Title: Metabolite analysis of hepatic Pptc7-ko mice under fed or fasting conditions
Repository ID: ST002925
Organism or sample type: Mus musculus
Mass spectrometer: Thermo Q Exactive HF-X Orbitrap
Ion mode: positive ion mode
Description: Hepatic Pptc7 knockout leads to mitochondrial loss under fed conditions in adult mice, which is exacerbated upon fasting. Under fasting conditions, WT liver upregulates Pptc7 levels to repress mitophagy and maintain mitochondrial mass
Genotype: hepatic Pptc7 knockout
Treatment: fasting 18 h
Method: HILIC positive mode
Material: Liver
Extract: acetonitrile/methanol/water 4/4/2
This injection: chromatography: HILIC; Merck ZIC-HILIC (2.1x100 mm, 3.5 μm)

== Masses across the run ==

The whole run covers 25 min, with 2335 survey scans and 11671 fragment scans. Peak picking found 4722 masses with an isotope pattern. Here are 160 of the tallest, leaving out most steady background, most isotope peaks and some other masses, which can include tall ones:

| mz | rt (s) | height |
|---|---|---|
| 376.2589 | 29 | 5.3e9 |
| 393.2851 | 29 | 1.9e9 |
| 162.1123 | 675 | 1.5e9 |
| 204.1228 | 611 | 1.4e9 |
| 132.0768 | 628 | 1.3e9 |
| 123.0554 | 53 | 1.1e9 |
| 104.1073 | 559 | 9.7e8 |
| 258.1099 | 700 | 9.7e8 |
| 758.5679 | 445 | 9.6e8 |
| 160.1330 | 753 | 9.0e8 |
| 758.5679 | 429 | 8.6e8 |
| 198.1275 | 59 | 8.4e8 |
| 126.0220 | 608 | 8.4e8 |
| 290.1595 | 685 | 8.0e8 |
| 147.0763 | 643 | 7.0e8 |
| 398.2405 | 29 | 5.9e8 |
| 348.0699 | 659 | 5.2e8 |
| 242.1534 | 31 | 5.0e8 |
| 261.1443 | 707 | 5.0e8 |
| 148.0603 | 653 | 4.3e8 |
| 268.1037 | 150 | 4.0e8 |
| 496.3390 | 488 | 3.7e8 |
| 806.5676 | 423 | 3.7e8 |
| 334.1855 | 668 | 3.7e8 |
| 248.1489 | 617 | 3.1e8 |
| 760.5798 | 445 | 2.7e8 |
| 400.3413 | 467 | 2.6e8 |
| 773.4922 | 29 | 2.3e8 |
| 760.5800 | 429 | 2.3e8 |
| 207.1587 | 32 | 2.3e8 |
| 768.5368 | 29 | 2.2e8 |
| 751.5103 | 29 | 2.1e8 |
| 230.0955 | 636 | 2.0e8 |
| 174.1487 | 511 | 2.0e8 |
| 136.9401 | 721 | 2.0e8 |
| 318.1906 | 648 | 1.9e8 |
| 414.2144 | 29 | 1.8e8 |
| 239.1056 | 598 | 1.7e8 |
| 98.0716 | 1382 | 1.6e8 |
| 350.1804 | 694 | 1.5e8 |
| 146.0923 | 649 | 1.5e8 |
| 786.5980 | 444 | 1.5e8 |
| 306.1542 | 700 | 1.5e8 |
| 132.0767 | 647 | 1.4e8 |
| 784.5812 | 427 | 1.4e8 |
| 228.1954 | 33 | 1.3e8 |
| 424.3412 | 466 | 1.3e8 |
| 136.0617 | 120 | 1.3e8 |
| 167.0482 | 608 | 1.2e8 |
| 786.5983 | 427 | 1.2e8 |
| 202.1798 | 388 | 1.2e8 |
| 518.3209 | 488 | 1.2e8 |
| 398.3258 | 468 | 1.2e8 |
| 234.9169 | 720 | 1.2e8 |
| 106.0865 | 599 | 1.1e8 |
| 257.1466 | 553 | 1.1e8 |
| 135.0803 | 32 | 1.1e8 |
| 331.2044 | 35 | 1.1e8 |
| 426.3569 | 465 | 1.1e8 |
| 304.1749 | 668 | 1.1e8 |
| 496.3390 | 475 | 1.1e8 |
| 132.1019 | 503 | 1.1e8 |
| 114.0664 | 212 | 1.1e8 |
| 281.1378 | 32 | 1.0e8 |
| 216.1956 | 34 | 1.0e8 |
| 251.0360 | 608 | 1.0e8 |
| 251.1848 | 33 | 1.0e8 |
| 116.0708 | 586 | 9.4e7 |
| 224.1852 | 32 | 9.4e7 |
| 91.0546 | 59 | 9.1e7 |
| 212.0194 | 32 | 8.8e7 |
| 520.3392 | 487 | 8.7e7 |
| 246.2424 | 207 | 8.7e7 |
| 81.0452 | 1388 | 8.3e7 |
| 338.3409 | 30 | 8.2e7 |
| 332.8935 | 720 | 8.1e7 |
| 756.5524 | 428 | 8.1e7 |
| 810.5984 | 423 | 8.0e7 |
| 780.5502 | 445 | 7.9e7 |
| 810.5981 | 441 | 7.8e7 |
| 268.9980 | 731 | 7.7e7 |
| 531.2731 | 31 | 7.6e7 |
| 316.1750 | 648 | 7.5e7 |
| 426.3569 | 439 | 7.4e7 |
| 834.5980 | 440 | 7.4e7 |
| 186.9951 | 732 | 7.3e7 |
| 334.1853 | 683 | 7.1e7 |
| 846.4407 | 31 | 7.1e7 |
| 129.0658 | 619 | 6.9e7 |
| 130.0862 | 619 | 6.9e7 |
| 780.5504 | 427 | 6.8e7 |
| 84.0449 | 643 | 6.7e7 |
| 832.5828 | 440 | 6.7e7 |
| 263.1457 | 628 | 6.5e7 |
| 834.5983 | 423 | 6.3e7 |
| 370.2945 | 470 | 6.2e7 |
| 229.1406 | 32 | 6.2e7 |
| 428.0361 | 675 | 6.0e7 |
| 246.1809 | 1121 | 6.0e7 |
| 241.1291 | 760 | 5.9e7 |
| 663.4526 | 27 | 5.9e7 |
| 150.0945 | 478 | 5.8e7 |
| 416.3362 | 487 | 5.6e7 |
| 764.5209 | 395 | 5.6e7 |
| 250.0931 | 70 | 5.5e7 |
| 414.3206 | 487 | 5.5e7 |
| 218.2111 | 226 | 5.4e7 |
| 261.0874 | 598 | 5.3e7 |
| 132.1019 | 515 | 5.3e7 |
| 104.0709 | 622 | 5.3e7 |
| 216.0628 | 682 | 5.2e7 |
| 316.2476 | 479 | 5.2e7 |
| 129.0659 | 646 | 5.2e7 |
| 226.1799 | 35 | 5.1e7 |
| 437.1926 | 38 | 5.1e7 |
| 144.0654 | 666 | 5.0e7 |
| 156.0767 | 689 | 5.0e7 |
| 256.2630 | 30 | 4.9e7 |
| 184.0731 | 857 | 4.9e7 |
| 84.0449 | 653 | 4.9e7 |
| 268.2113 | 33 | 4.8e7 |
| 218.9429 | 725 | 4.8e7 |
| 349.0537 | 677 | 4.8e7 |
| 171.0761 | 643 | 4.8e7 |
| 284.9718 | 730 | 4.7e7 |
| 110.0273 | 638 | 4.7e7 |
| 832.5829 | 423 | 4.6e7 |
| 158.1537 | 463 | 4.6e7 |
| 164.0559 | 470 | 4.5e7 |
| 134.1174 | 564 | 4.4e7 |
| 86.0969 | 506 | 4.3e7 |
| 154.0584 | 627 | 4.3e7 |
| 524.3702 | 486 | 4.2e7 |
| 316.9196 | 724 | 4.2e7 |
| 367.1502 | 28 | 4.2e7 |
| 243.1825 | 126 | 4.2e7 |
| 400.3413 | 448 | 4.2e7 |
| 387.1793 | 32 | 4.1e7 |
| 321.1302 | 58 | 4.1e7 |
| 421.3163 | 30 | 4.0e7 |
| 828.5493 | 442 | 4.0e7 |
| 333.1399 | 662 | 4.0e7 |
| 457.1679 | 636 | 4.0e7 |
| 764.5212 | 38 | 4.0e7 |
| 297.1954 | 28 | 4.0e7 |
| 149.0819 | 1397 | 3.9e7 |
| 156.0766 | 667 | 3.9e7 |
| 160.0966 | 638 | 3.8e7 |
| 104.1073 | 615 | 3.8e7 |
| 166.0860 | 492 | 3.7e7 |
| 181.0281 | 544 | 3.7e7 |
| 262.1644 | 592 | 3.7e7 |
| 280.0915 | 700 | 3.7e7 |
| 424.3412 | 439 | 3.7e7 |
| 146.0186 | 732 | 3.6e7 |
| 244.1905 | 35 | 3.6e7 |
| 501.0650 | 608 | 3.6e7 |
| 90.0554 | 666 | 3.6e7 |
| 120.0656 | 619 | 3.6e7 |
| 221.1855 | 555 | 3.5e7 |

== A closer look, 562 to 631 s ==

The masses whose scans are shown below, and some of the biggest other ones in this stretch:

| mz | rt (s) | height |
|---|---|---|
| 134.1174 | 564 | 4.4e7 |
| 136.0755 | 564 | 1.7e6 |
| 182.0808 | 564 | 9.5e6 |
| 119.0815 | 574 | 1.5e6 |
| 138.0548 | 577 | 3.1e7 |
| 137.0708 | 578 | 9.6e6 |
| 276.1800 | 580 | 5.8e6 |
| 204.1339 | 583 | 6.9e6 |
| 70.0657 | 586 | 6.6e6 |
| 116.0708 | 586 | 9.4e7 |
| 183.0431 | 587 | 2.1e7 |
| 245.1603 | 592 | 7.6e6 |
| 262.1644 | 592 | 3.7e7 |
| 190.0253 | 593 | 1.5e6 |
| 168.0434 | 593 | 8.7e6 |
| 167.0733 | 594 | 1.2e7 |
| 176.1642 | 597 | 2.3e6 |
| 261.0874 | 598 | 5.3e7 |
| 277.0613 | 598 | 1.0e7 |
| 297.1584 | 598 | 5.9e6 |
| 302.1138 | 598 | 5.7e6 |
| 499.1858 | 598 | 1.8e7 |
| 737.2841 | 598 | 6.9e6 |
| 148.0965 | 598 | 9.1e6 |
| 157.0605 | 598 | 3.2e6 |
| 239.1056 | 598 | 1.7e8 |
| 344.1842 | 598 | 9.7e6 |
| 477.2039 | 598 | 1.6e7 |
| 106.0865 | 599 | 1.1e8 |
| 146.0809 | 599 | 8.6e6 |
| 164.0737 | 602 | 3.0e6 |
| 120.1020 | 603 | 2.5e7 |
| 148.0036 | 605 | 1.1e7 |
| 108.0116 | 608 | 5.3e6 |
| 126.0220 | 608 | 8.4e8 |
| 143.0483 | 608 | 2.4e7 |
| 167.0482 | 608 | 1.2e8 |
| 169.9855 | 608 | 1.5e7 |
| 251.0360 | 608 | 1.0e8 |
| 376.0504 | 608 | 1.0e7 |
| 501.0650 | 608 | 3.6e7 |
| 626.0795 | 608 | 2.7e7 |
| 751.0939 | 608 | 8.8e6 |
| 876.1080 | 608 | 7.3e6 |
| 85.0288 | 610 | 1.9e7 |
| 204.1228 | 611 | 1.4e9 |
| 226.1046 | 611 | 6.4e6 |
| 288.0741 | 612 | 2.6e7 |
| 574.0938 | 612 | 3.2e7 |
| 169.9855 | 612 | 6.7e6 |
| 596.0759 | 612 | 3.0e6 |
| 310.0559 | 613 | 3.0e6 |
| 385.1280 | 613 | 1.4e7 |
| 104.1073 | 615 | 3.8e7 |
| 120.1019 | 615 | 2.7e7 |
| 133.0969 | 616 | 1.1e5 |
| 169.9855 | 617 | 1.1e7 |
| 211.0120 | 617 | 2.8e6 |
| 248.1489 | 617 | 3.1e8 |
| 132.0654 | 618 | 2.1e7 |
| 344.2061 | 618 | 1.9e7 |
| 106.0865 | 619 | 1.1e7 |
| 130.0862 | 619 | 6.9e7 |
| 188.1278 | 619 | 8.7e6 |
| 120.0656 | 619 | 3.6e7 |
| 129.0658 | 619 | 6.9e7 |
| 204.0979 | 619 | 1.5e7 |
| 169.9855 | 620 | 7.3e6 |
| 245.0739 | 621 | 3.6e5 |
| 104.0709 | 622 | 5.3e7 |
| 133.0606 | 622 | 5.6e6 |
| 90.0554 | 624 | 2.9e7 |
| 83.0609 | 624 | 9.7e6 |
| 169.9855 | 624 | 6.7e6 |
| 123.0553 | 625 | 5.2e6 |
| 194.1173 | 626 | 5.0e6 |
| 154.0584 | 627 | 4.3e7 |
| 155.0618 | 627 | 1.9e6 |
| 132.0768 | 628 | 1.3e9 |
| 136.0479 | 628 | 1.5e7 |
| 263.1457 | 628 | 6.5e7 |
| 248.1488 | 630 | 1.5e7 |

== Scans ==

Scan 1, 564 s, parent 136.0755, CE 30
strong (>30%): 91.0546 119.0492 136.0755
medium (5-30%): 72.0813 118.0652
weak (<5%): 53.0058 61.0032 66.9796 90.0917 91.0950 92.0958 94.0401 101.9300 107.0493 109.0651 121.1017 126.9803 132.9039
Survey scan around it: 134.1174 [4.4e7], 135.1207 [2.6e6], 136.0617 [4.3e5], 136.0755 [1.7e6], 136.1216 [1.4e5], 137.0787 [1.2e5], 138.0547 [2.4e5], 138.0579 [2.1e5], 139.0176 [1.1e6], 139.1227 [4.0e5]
Ion formula C8H10NO+; adduct and structure open. Possibly formed in the source. Confidence 1.00.
Peaks:
91.0546: C7H7+ (loss of CH3NO)
109.0651: C7H9O+ (loss of HCN)
118.0652: C8H8N+ (loss of H2O)
119.0492: C8H7O+ (loss of NH3)
136.0755: C8H10NO+ (precursor)

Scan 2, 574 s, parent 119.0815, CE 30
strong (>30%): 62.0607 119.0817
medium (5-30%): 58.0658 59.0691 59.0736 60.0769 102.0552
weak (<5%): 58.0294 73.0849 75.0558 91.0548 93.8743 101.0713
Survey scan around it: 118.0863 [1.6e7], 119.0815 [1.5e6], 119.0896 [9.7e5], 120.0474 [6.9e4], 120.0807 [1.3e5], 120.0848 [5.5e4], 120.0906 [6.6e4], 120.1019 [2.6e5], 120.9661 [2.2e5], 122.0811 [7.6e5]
Precursor loses NH3 to 102.0552. Small ions: 102.0552 C4H8NO2+, 101.0713 C4H9N2O+.

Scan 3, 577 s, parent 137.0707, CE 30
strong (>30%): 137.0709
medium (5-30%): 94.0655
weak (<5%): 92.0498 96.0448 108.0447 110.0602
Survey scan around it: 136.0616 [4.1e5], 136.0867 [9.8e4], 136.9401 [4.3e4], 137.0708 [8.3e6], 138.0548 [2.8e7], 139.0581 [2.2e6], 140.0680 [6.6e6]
Ion formula C7H9N2O+; adduct and structure open. Confidence 1.00. Class: Pyridines and derivatives.
Peaks:
92.0498: C6H6N+ (loss of CH3NO)
94.0655: C6H8N+ (loss of HNCO)
96.0448: C5H6NO+ (loss of C2H3N)
108.0447: C6H6NO+ (loss of CH3N)
110.0602: C6H8NO+ (loss of HCN)
137.0709: C7H9N2O+ (precursor)

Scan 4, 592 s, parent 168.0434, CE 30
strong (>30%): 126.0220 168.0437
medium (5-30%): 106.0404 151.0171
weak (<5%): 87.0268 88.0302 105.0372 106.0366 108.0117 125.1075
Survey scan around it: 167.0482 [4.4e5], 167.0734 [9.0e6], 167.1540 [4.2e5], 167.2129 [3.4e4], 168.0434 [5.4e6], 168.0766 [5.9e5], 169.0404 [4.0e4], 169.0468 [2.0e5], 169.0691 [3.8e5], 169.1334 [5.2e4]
[M+H]+ of C3H9N3O3S, probably 2-carbamimidamidoethanesulfonic acid, N=C(N)NCCS(=O)(=O)O. Confidence 0.79. Class: Organic sulfonic acids and derivatives.
Ranked candidates for C3H9N3O3S [M+H]+:
2-carbamimidamidoethanesulfonic acid, N=C(N)NCCS(=O)(=O)O, p=0.79
something else, p=0.21
Peaks:
108.0117: C2H6NO2S+ (loss of CH4N2O)
126.0220: C2H8NO3S+ (loss of CH2N2)
151.0171: C3H7N2O3S+ (loss of NH3)
168.0437: C3H10N3O3S+ (precursor)

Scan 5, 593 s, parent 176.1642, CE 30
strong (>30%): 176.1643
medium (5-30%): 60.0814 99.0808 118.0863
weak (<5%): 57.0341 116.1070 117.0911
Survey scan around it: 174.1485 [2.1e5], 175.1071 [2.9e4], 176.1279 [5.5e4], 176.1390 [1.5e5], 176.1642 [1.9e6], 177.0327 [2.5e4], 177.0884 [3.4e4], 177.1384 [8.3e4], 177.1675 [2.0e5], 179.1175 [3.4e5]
Ion formula C9H22NO2+; adduct and structure open. Confidence 1.00.
Ranked candidates for C9H22NO2 [M]+:
5,6-dihydroxyhexyl(trimethyl)azanium, C[N+](C)(C)CCCCC(O)CO, p=0.07
CCC(O)CC(O)C[N+](C)(C)C (in silico), p=0.06
CCCC(O)C(O)C[N+](C)(C)C (in silico), p=0.03
something else, p=0.84
Peaks:
57.0341: C3H5O+
60.0814: C3H10N+
99.0808: C6H11O+
118.0863: C5H12NO2+ (loss of C4H10)
176.1643: C9H22NO2+ (precursor)

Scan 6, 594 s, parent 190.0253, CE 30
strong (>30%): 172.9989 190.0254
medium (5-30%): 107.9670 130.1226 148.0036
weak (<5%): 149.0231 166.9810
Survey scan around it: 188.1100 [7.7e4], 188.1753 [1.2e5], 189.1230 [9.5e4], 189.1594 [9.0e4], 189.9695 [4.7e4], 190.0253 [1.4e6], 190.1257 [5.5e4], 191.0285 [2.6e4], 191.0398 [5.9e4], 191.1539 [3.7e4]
Appears at about the same time as scan 4, and together they fit one molecule, C3H9N3O3S, as [M+H]+ there and [M+Na]+ here. The ion is then C3H9N3NaO3S+.
Ranked candidates for C3H9N3O3S [M+Na]+:
2-carbamimidamidoethanesulfonic acid, N=C(N)NCCS(=O)(=O)O, p=0.41
something else, p=0.59
Peaks:
148.0036: C2H7NNaO3S+ (loss of CH2N2)
172.9989: C3H6N2NaO3S+ (loss of NH3)
190.0254: C3H9N3NaO3S+ (precursor)

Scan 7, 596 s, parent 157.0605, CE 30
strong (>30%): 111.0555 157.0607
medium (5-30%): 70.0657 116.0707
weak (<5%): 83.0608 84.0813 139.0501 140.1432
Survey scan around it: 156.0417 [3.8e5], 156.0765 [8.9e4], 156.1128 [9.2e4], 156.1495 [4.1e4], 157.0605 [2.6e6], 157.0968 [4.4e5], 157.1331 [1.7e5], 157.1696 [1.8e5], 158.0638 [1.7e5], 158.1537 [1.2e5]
Likely formula C6H8N2O3 ([M+H]+, ion C6H9N2O3+). Confidence 1.00.
Ranked candidates for C6H8N2O3 [M+H]+:
O=C(O)C(O)Cc1c[nH]cn1, p=0.35
2-(5-hydroxy-3-methylimidazol-4-yl)acetic acid, Cn1cnc(O)c1CC(=O)O, p=0.04
2-hydroxy-2-(3-methylimidazol-4-yl)acetic acid, Cn1cncc1C(O)C(=O)O, p=0.04
something else, p=0.57
Peaks:
70.0657: C4H8N+ (loss of C2HNO3)
111.0555: C5H7N2O+ (loss of CH2O2)
157.0607: C6H9N2O3+ (precursor)

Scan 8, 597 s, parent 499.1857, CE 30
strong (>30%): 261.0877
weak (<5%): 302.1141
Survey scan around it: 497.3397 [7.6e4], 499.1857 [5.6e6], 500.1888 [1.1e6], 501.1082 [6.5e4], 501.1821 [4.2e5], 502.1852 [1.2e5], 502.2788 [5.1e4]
Tentative composition C16H36N4NaO8S2+. Confidence 0.84.

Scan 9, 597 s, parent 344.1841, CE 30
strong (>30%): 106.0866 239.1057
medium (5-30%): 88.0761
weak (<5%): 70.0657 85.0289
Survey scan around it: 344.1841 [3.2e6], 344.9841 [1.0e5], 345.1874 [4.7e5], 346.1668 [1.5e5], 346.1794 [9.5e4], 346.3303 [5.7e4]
Small ions: 106.0866 C4H12NO2+, 88.0761 C4H10NO+.

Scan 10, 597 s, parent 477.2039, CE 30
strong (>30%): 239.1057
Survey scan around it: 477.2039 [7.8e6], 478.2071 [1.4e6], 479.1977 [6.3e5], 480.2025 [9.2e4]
[2M+H]+ of C8H18N2O4S, probably 4-(2-Hydroxyethyl)-1-piperazineethanesulfonic acid, O=S(=O)(O)CCN1CCN(CCO)CC1. This ion alone may not settle the call. Confidence 0.86.
Peaks:
239.1057: C8H19N2O4S+

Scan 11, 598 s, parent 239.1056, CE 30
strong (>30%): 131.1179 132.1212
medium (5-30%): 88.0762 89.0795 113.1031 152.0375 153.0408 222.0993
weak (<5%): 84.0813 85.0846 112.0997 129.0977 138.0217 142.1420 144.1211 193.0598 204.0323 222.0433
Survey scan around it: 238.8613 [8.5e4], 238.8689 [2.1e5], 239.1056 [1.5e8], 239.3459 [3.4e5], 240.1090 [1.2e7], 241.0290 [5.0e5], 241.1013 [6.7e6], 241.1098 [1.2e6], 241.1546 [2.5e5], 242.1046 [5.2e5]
Elutes with scan 10, and together they fit one molecule, C8H18N2O4S, as [2M+H]+ there and [M+H]+ here. So this ion is probably C8H19N2O4S+.

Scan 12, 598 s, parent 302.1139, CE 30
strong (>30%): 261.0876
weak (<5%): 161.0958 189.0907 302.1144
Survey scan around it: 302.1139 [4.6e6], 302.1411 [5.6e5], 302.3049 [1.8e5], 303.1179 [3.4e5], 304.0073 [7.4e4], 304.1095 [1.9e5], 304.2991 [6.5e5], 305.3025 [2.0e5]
Ion formula C10H21N3NaO4S+; adduct and structure open. This ion alone may not settle the call. Confidence 0.95.
Peaks:
261.0876: C8H18N2NaO4S+ (loss of C2H3N)
302.1144: C10H21N3NaO4S+ (precursor)

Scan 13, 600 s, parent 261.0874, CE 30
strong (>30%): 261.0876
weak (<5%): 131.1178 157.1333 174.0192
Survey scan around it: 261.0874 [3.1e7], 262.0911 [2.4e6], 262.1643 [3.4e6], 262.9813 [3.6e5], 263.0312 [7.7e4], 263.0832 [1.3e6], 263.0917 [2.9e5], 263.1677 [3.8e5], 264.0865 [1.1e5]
Appears at about the same time as scan 10, and together they fit one molecule, C8H18N2O4S, as [2M+H]+ there and [M+Na]+ here. C8H18N2O4S, seen as [M+Na]+; assigned to 4-(2-Hydroxyethyl)-1-piperazineethanesulfonic acid, O=S(=O)(O)CCN1CCN(CCO)CC1. Confidence 0.96.
Ranked candidates for C8H18N2O4S [M+Na]+:
4-(2-Hydroxyethyl)-1-piperazineethanesulfonic acid, O=S(=O)(O)CCN1CCN(CCO)CC1, p=0.96
something else, p=0.04
Peaks:
131.1178: C6H15N2O+
157.1333: C8H17N2O+
174.0192: C4H9NNaO3S+ (loss of C4H9NO)
261.0876: C8H18N2NaO4S+ (precursor)

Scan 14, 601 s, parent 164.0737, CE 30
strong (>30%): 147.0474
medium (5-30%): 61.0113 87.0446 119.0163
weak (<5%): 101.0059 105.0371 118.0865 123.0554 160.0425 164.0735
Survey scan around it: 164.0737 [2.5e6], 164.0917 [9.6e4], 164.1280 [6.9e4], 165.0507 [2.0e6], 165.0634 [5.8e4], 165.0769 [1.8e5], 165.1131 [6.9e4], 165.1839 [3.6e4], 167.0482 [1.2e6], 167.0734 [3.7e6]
Ion formula C6H14NO2S+; adduct and structure open. Confidence 1.00. Class: Carboxylic acids and derivatives.
Peaks:
61.0113: C2H5S+
87.0446: C4H7O2+ (loss of C2H7NS)
119.0163: C4H7O2S+ (loss of C2H7N)
147.0474: C6H11O2S+ (loss of NH3)
164.0735: C6H14NO2S+ (precursor)

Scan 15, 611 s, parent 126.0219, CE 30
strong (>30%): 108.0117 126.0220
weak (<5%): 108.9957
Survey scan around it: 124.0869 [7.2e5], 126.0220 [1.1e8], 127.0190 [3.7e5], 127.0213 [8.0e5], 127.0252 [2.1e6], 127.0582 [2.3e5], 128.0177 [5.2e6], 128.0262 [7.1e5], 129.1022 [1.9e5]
Ion formula C2H8NO3S+; adduct and structure open. Possibly formed in the source. Confidence 1.00.
Peaks:
108.0117: C2H6NO2S+ (loss of H2O)
126.0220: C2H8NO3S+ (precursor)

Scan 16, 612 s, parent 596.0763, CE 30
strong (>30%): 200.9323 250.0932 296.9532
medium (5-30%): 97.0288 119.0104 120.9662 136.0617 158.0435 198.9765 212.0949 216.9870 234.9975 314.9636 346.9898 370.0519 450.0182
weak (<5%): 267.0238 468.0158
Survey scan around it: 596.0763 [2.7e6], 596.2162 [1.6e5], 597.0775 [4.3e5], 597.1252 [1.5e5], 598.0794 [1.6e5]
[M+Na]+ of C16H25N5O14P2; a weak lead is CC1OC(OP(=O)(O)OP(=O)(O)OCC2OC(n3cnc4c(N)ncnc43)C(O)C2O)C(O)C(O)C1O or something close to it. Confidence 0.52.
Ranked candidates for C16H25N5O14P2 [M+Na]+:
CC1OC(OP(=O)(O)OP(=O)(O)OCC2OC(n3cnc4c(N)ncnc43)C(O)C2O)C(O)C(O)C1O, p=0.28
COC1OC(COP(=O)(O)OP(=O)(O)OCC2OC(n3cnc4c(N)ncnc43)C(O)C2O)C(O)C1O, p=0.05
CC(OP(=O)(OCC1OC(n2cnc3c(N)ncnc32)C(O)C1O)OP(=O)(O)O)C(O)C(O)C(O)C=O, p=0.05
something else, p=0.62
Peaks:
97.0288: C5H5O2+
119.0104: C5H4NaO2+
136.0617: C5H6N5+
158.0435: C5H5N5Na+
198.9765: C5H5NaO5P+
216.9870: C5H7NaO6P+
234.9975: C5H9NaO7P+
296.9532: C5H8NaO9P2+

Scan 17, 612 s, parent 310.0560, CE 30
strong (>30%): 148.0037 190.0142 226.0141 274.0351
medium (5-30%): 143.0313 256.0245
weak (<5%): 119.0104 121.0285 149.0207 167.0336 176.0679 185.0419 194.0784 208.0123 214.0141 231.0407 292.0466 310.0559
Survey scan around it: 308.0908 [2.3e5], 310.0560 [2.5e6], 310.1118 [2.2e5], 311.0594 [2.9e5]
Likely formula C8H17NO8S ([M+Na]+, ion C8H17NNaO8S+). Confidence 0.86.
Ranked candidates for C8H17NO8S [M+Na]+:
O=CC(NCCS(=O)(=O)O)C(O)C(O)C(O)CO (in silico), p=0.18
something else, p=0.82
Peaks:
143.0313: C4H8NaO4+
148.0037: C2H7NNaO3S+
190.0142: C4H9NNaO4S+
310.0559: C8H17NNaO8S+ (precursor)

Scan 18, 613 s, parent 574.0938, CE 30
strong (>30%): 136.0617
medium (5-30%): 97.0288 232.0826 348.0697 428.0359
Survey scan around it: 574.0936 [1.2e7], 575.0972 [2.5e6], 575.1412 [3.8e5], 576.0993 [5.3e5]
Comes out with scan 16, and together they fit one molecule, C16H25N5O14P2, as [M+Na]+ there and [M+H]+ here. So this ion is probably C16H26N5O14P2+.
Ranked candidates for C16H25N5O14P2 [M+H]+:
CC1OC(OP(=O)(O)OP(=O)(O)OCC2OC(n3cnc4c(N)ncnc43)C(O)C2O)C(O)C(O)C1O, p=0.17
CC(OP(=O)(OCC1OC(n2cnc3c(N)ncnc32)C(O)C1O)OP(=O)(O)O)C(O)C(O)C(O)C=O, p=0.04
something else, p=0.79
Peaks:
97.0288: C5H5O2+
136.0617: C5H6N5+

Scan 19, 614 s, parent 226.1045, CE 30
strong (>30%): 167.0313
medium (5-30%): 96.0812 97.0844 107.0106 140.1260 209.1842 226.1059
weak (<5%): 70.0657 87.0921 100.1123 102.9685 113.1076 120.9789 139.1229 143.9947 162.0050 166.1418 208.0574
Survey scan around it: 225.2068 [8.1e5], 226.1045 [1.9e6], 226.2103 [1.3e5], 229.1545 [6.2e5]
Tentatively Acetylcarnitine, CC(=O)OC(CC(=O)O)C[N+](C)(C)C (C9H17NO4, [M+Na]+). Confidence 0.66.
Ranked candidates:
Acetylcarnitine, CC(=O)OC(CC(=O)O)C[N+](C)(C)C as [M+Na]+, p=0.66
(2-acetyloxy-1-carboxypropyl)-trimethylazanium, CC(=O)OC(C)C(C(=O)[O-])[N+](C)(C)C as [M+Na]+, p=0.04
something else, p=0.30
Peaks:
96.0812: C6H10N+
107.0106: C4H4NaO2+
167.0313: C6H8NaO4+ (loss of C3H9N)
226.1059: C9H17NNaO4+ (precursor)

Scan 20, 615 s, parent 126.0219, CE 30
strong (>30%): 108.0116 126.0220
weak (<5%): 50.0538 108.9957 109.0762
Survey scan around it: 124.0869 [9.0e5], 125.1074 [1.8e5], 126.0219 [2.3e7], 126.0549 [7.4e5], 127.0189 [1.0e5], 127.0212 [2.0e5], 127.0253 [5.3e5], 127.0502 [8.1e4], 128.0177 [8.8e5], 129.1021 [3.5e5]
[M+H]+ of C2H7NO3S; probably Taurine, NCCS(=O)(=O)O or a near isomer. Confidence 0.84.
Ranked candidates for C2H7NO3S [M+H]+:
Taurine, NCCS(=O)(=O)O, p=0.47
something else, p=0.53
Peaks:
108.0116: C2H6NO2S+ (loss of H2O)
126.0220: C2H8NO3S+ (precursor)

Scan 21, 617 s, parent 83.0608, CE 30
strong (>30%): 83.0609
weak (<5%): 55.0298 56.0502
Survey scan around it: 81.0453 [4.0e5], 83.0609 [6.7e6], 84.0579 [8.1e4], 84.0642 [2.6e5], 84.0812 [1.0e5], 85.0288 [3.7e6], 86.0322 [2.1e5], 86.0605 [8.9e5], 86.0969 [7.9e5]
Tentative composition C4H7N2+. Confidence 0.83.
Ranked candidates for C4H6N2 [M+H]+:
Fomepizole, Cc1cn[nH]c1, p=0.32
4-methylimidazole, Cc1cnc[nH]1, p=0.12
1-Methylimidazole, Cn1ccnc1, p=0.04
2-Methylimidazole, Cc1ncc[nH]1, p=0.04
something else, p=0.48
Peaks:
55.0298: C2H3N2+ (loss of C2H4)
56.0502: C3H6N+ (loss of HCN)
83.0609: C4H7N2+ (precursor)

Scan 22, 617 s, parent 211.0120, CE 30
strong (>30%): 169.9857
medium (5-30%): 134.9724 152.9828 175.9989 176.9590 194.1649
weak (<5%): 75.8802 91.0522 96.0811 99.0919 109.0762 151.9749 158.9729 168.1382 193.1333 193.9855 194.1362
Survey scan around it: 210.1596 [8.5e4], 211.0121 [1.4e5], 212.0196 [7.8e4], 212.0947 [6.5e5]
Reads as inorganic or metal-containing ion. Confidence 0.80.

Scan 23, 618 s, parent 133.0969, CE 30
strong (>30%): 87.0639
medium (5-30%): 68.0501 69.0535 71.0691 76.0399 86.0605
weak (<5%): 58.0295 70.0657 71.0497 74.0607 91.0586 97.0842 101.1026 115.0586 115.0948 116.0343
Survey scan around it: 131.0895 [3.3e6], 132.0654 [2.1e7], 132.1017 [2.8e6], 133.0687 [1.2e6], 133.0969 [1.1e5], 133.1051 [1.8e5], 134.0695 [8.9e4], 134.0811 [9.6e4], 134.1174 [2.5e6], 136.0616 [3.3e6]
Likely formula C5H12N2O2 ([M+H]+, ion C5H13N2O2+). The spectrum may be mixed.

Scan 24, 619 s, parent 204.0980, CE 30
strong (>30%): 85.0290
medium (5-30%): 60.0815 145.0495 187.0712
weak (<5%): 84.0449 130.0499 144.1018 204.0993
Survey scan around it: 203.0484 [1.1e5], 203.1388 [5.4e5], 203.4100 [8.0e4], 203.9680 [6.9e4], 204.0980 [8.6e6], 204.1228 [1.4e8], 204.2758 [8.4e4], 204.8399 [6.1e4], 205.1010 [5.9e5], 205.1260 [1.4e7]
Formula candidates: C7H14N3O4+, score 0.92. Top candidate: [M+H]+ of C7H13N3O4. Under C7H14N3O4+: assigned product ions: 187.0712 C7H11N2O4+, 145.0495 C6H9O4+, 85.0290 C4H5O2+, 84.0449 C4H6NO+, 60.0815 C3H10N+. The spectrum may be mixed.

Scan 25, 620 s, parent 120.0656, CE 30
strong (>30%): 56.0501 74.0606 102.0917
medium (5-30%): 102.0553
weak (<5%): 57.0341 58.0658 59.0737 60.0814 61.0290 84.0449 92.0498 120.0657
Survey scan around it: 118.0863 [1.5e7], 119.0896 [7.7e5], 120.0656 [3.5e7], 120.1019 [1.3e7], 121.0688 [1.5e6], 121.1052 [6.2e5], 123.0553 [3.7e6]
[M+H]+ of C4H9NO3, probably threonine, CC(O)C(N)C(=O)O. Confidence 0.81.
Ranked candidates for C4H9NO3 [M+H]+:
threonine, CC(O)C(N)C(=O)O, p=0.81
something else, p=0.19
Peaks:
56.0501: C3H6N+ (loss of CH2O2 + H2O)
74.0606: C3H8NO+ (loss of CH2O2)
84.0449: C4H6NO+ (loss of 2 H2O)
102.0553: C4H8NO2+ (loss of H2O)
120.0657: C4H10NO3+ (precursor)

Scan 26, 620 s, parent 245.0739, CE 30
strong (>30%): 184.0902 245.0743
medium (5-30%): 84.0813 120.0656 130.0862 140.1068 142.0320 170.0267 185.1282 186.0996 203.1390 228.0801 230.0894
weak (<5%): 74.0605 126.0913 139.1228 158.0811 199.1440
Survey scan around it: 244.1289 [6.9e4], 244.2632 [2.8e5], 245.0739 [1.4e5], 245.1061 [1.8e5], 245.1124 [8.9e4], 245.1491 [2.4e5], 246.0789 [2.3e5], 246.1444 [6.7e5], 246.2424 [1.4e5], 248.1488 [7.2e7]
Small ions: 120.0656 C4H10NO3+, 74.0605 C3H8NO+. The spectrum may be mixed.

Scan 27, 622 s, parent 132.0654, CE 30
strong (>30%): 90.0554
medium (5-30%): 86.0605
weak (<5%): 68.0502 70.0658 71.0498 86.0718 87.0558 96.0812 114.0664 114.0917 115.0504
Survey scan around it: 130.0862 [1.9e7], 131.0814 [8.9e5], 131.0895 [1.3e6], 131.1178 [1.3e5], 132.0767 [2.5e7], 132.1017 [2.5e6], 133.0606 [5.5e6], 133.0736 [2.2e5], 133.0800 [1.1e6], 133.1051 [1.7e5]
[M+H]+ of C5H9NO3, probably N-acetylalanine, CC(=O)NC(C)C(=O)O. Confidence 0.73. Class: Carboxylic acids and derivatives. The spectrum may be mixed.
Ranked candidates for C5H9NO3 [M+H]+:
N-acetylalanine, CC(=O)NC(C)C(=O)O, p=0.73
something else, p=0.27
Peaks:
86.0605: C4H8NO+ (loss of CH2O2)
90.0554: C3H8NO2+ (loss of C2H2O)

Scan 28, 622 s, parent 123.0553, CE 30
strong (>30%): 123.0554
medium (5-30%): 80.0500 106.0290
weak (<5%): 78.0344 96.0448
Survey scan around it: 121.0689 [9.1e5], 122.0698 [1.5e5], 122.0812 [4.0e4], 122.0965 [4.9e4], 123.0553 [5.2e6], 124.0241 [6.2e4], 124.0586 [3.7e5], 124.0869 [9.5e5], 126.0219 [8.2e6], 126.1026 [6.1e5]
[M+H]+ of C6H6N2O; probably Nicotinamide, NC(=O)c1cccnc1 or a near isomer. Confidence 0.75.
Ranked candidates for C6H6N2O [M+H]+:
Nicotinamide, NC(=O)c1cccnc1, p=0.45
something else, p=0.55
Peaks:
78.0344: C5H4N+ (loss of CH3NO)
80.0500: C5H6N+ (loss of HNCO)
96.0448: C5H6NO+ (loss of HCN)
106.0290: C6H4NO+ (loss of NH3)
123.0554: C6H7N2O+ (precursor)

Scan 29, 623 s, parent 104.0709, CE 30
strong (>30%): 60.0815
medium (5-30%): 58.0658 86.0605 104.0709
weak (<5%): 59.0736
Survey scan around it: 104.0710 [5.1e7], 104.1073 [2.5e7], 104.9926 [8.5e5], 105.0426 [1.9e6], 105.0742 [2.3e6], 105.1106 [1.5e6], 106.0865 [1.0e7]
Likely formula C4H9NO2 ([M+H]+, ion C4H10NO2+). Confidence 0.74.
Peaks:
58.0658: C3H8N+ (loss of CH2O2)
60.0815: C3H10N+ (loss of CO2)
86.0605: C4H8NO+ (loss of H2O)
104.0709: C4H10NO2+ (precursor)

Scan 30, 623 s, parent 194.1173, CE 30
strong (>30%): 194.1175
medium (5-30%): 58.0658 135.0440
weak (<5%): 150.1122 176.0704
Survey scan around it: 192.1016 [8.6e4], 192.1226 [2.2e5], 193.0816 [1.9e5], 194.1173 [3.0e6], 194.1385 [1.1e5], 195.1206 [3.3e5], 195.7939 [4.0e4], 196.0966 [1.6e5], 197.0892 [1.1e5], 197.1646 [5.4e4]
Tentatively (4-carboxyphenyl)methyl-trimethylazanium, C[N+](C)(C)Cc1ccc(C(=O)O)cc1 (C11H16NO2, [M]+). Confidence 0.57.
Ranked candidates for C11H16NO2 [M]+:
(4-carboxyphenyl)methyl-trimethylazanium, C[N+](C)(C)Cc1ccc(C(=O)O)cc1, p=0.57
(3-carboxyphenyl)methyl-trimethylazanium, C[N+](C)(C)Cc1cccc(C(=O)O)c1, p=0.06
something else, p=0.37
Peaks:
58.0658: C3H8N+
135.0440: C8H7O2+ (loss of C3H9N)
194.1175: C11H16NO2+ (precursor)

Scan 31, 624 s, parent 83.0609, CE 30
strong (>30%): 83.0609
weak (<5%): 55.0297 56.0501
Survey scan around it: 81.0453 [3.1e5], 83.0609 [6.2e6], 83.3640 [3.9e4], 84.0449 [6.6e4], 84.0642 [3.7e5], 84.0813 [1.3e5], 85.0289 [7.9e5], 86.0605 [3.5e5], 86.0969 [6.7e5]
Tentative composition C4H7N2+. Confidence 0.83. Class: Azoles.
Ranked candidates for C4H6N2 [M+H]+:
Fomepizole, Cc1cn[nH]c1, p=0.32
4-methylimidazole, Cc1cnc[nH]1, p=0.12
1-Methylimidazole, Cn1ccnc1, p=0.04
2-Methylimidazole, Cc1ncc[nH]1, p=0.04
something else, p=0.48
Peaks:
55.0297: C2H3N2+ (loss of C2H4)
56.0501: C3H6N+ (loss of HCN)
83.0609: C4H7N2+ (precursor)

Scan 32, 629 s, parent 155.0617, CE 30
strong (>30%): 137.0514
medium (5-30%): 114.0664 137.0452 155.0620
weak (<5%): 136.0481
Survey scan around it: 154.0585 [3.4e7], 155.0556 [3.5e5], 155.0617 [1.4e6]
Ion formula C4H9N3NaO2+; adduct and structure open. The selected precursor is its M+1 isotope peak.

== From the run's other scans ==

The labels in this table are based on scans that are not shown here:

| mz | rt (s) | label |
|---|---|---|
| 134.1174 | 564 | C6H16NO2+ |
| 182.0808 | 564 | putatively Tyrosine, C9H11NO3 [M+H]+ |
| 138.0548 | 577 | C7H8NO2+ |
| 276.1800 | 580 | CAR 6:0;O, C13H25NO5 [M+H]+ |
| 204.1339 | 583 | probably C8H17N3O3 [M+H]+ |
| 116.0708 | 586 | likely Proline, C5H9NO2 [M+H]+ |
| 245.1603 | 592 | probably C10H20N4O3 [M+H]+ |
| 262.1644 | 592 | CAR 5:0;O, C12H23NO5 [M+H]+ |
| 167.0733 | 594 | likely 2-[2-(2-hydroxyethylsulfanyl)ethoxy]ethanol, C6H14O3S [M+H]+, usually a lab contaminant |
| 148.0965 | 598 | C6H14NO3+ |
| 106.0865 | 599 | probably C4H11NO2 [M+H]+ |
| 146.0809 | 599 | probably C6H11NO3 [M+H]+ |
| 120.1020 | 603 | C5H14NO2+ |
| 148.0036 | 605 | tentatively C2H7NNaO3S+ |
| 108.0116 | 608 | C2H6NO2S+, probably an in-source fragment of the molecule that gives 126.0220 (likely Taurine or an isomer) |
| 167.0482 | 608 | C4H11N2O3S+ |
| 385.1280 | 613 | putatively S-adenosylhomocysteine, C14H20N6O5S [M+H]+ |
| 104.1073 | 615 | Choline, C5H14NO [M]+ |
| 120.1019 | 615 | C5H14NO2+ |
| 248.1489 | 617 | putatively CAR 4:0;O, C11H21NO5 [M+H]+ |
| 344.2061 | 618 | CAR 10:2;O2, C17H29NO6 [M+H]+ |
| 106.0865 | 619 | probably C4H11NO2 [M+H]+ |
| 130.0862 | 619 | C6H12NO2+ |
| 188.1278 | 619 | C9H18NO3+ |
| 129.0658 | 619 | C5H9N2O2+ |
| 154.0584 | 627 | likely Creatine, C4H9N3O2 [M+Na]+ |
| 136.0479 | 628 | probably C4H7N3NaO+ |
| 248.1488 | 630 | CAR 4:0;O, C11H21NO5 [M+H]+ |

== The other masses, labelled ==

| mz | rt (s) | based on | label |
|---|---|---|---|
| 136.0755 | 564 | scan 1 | C8H10NO+ |
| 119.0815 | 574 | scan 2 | not assigned |
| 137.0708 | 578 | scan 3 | C7H9N2O+ |
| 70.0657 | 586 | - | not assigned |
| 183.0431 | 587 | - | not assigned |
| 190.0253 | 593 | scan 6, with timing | probably [M+Na]+ of the molecule that gives 168.0434 (likely 2-carbamimidamidoethanesulfonic acid) |
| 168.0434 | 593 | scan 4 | likely 2-carbamimidamidoethanesulfonic acid, C3H9N3O3S [M+H]+ |
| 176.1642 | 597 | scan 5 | C9H22NO2+ |
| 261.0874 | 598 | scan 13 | 4-(2-Hydroxyethyl)-1-piperazineethanesulfonic acid, C8H18N2O4S [M+Na]+, usually a lab contaminant |
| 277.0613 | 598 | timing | probably [M+K]+ of the molecule that gives 261.0874 (C8H18N2O4S), usually a lab contaminant |
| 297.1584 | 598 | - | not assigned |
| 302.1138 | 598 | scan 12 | probably C10H21N3NaO4S+ |
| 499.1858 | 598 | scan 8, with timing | probably [2M+Na]+ of the molecule that gives 261.0874 (C8H18N2O4S), usually a lab contaminant |
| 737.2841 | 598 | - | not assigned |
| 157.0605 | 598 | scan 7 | probably C6H8N2O3 [M+H]+ |
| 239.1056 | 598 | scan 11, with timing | probably [M+H]+ of the molecule that gives 261.0874 (C8H18N2O4S), usually a lab contaminant |
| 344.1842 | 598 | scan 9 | not assigned |
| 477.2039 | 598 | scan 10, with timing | probably [2M+H]+ of the molecule that gives 261.0874 (C8H18N2O4S), usually a lab contaminant |
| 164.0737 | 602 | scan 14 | C6H14NO2S+ |
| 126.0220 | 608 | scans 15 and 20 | likely Taurine or an isomer, C2H7NO3S [M+H]+ |
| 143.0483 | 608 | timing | probably [M+NH4]+ of the molecule that gives 126.0220 (likely Taurine or an isomer) |
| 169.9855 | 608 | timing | probably [M+2Na-H]+ of the molecule that gives 126.0220 (likely Taurine or an isomer) |
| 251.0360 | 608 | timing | probably [2M+H]+ of the molecule that gives 126.0220 (likely Taurine or an isomer) |
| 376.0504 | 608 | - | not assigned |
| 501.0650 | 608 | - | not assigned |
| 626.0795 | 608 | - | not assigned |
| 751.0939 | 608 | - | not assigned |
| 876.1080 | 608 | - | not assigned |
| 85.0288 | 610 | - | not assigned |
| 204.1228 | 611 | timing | probably [M+H]+ of the molecule that gives 226.1046 (tentatively Acetylcarnitine) |
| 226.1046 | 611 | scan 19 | tentatively Acetylcarnitine, C9H17NO4 [M+Na]+ |
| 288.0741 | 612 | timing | probably [M+H]+ of the molecule that gives 310.0559 (C8H17NO8S) |
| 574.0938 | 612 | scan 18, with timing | probably [M+H]+ of the molecule that gives 596.0759 (C16H25N5O14P2) |
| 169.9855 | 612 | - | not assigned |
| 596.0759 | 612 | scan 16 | tentatively CC1OC(OP(=O)(O)OP(=O)(O)OCC2OC(n3cnc4c(N)ncnc43)C(O)C2O)C(O)C(O)C1O or an isomer, C16H25N5O14P2 [M+Na]+ |
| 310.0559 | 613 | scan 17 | probably C8H17NO8S [M+Na]+ |
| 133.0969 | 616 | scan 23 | probably C5H12N2O2 [M+H]+ (the spectrum may be mixed) |
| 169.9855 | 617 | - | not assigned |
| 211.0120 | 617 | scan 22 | probably an inorganic or metal-containing ion |
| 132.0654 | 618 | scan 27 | likely N-acetylalanine, C5H9NO3 [M+H]+ (the spectrum may be mixed) |
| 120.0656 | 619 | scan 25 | likely threonine, C4H9NO3 [M+H]+ |
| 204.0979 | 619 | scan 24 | not assigned |
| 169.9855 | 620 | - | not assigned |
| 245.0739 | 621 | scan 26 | not assigned |
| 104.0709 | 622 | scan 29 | probably C4H9NO2 [M+H]+ |
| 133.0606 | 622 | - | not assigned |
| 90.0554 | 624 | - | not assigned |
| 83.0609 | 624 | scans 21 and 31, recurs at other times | tentatively C4H7N2+ (perhaps background, or a peak's tail) |
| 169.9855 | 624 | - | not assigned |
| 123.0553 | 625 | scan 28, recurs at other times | likely Nicotinamide or an isomer, C6H6N2O [M+H]+ (perhaps background, or a peak's tail) |
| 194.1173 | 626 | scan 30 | tentatively (4-carboxyphenyl)methyl-trimethylazanium, C11H16NO2 [M]+, usually a lab contaminant |
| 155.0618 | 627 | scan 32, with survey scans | probably an isotope peak of 154.0584 |
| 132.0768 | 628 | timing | probably [M+H]+ of the molecule that gives 154.0584 (likely Creatine) |
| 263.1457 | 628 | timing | probably [2M+H]+ of the molecule that gives 154.0584 (likely Creatine) |

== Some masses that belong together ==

- At 593 s, 2 masses probably come from one molecule, likely 2-carbamimidamidoethanesulfonic acid (C3H9N3O3S): 168.0434 [M+H]+ and 190.0253 [M+Na]+.
- At 598 s, 5 masses probably come from one molecule, 4-(2-Hydroxyethyl)-1-piperazineethanesulfonic acid (C8H18N2O4S), usually a lab contaminant: 261.0874 [M+Na]+, 239.1056 [M+H]+, 277.0613 [M+K]+, 477.2039 [2M+H]+ and 499.1858 [2M+Na]+.
- At 608 s, 5 masses probably come from one molecule, likely Taurine or an isomer (C2H7NO3S): 126.0220 [M+H]+, 143.0483 [M+NH4]+, 169.9855 [M+2Na-H]+, 251.0360 [2M+H]+ and 108.0116 fragment.
- At 611 s, 2 masses probably come from one molecule, tentatively Acetylcarnitine (C9H17NO4): 226.1046 [M+Na]+ and 204.1228 [M+H]+.
- At 612 s, 2 masses probably come from one molecule, tentatively CC1OC(OP(=O)(O)OP(=O)(O)OCC2OC(n3cnc4c(N)ncnc43)C(O)C2O)C(O)C(O)C1O or an isomer (C16H25N5O14P2): 596.0759 [M+Na]+ and 574.0938 [M+H]+.
- At 613 s, 2 masses probably come from one molecule, C8H17NO8S: 310.0559 [M+Na]+ and 288.0741 [M+H]+.
- At 627 s, 3 masses probably come from one molecule, likely Creatine (C4H9N3O2): 154.0584 [M+Na]+, 132.0768 [M+H]+ and 263.1457 [2M+H]+.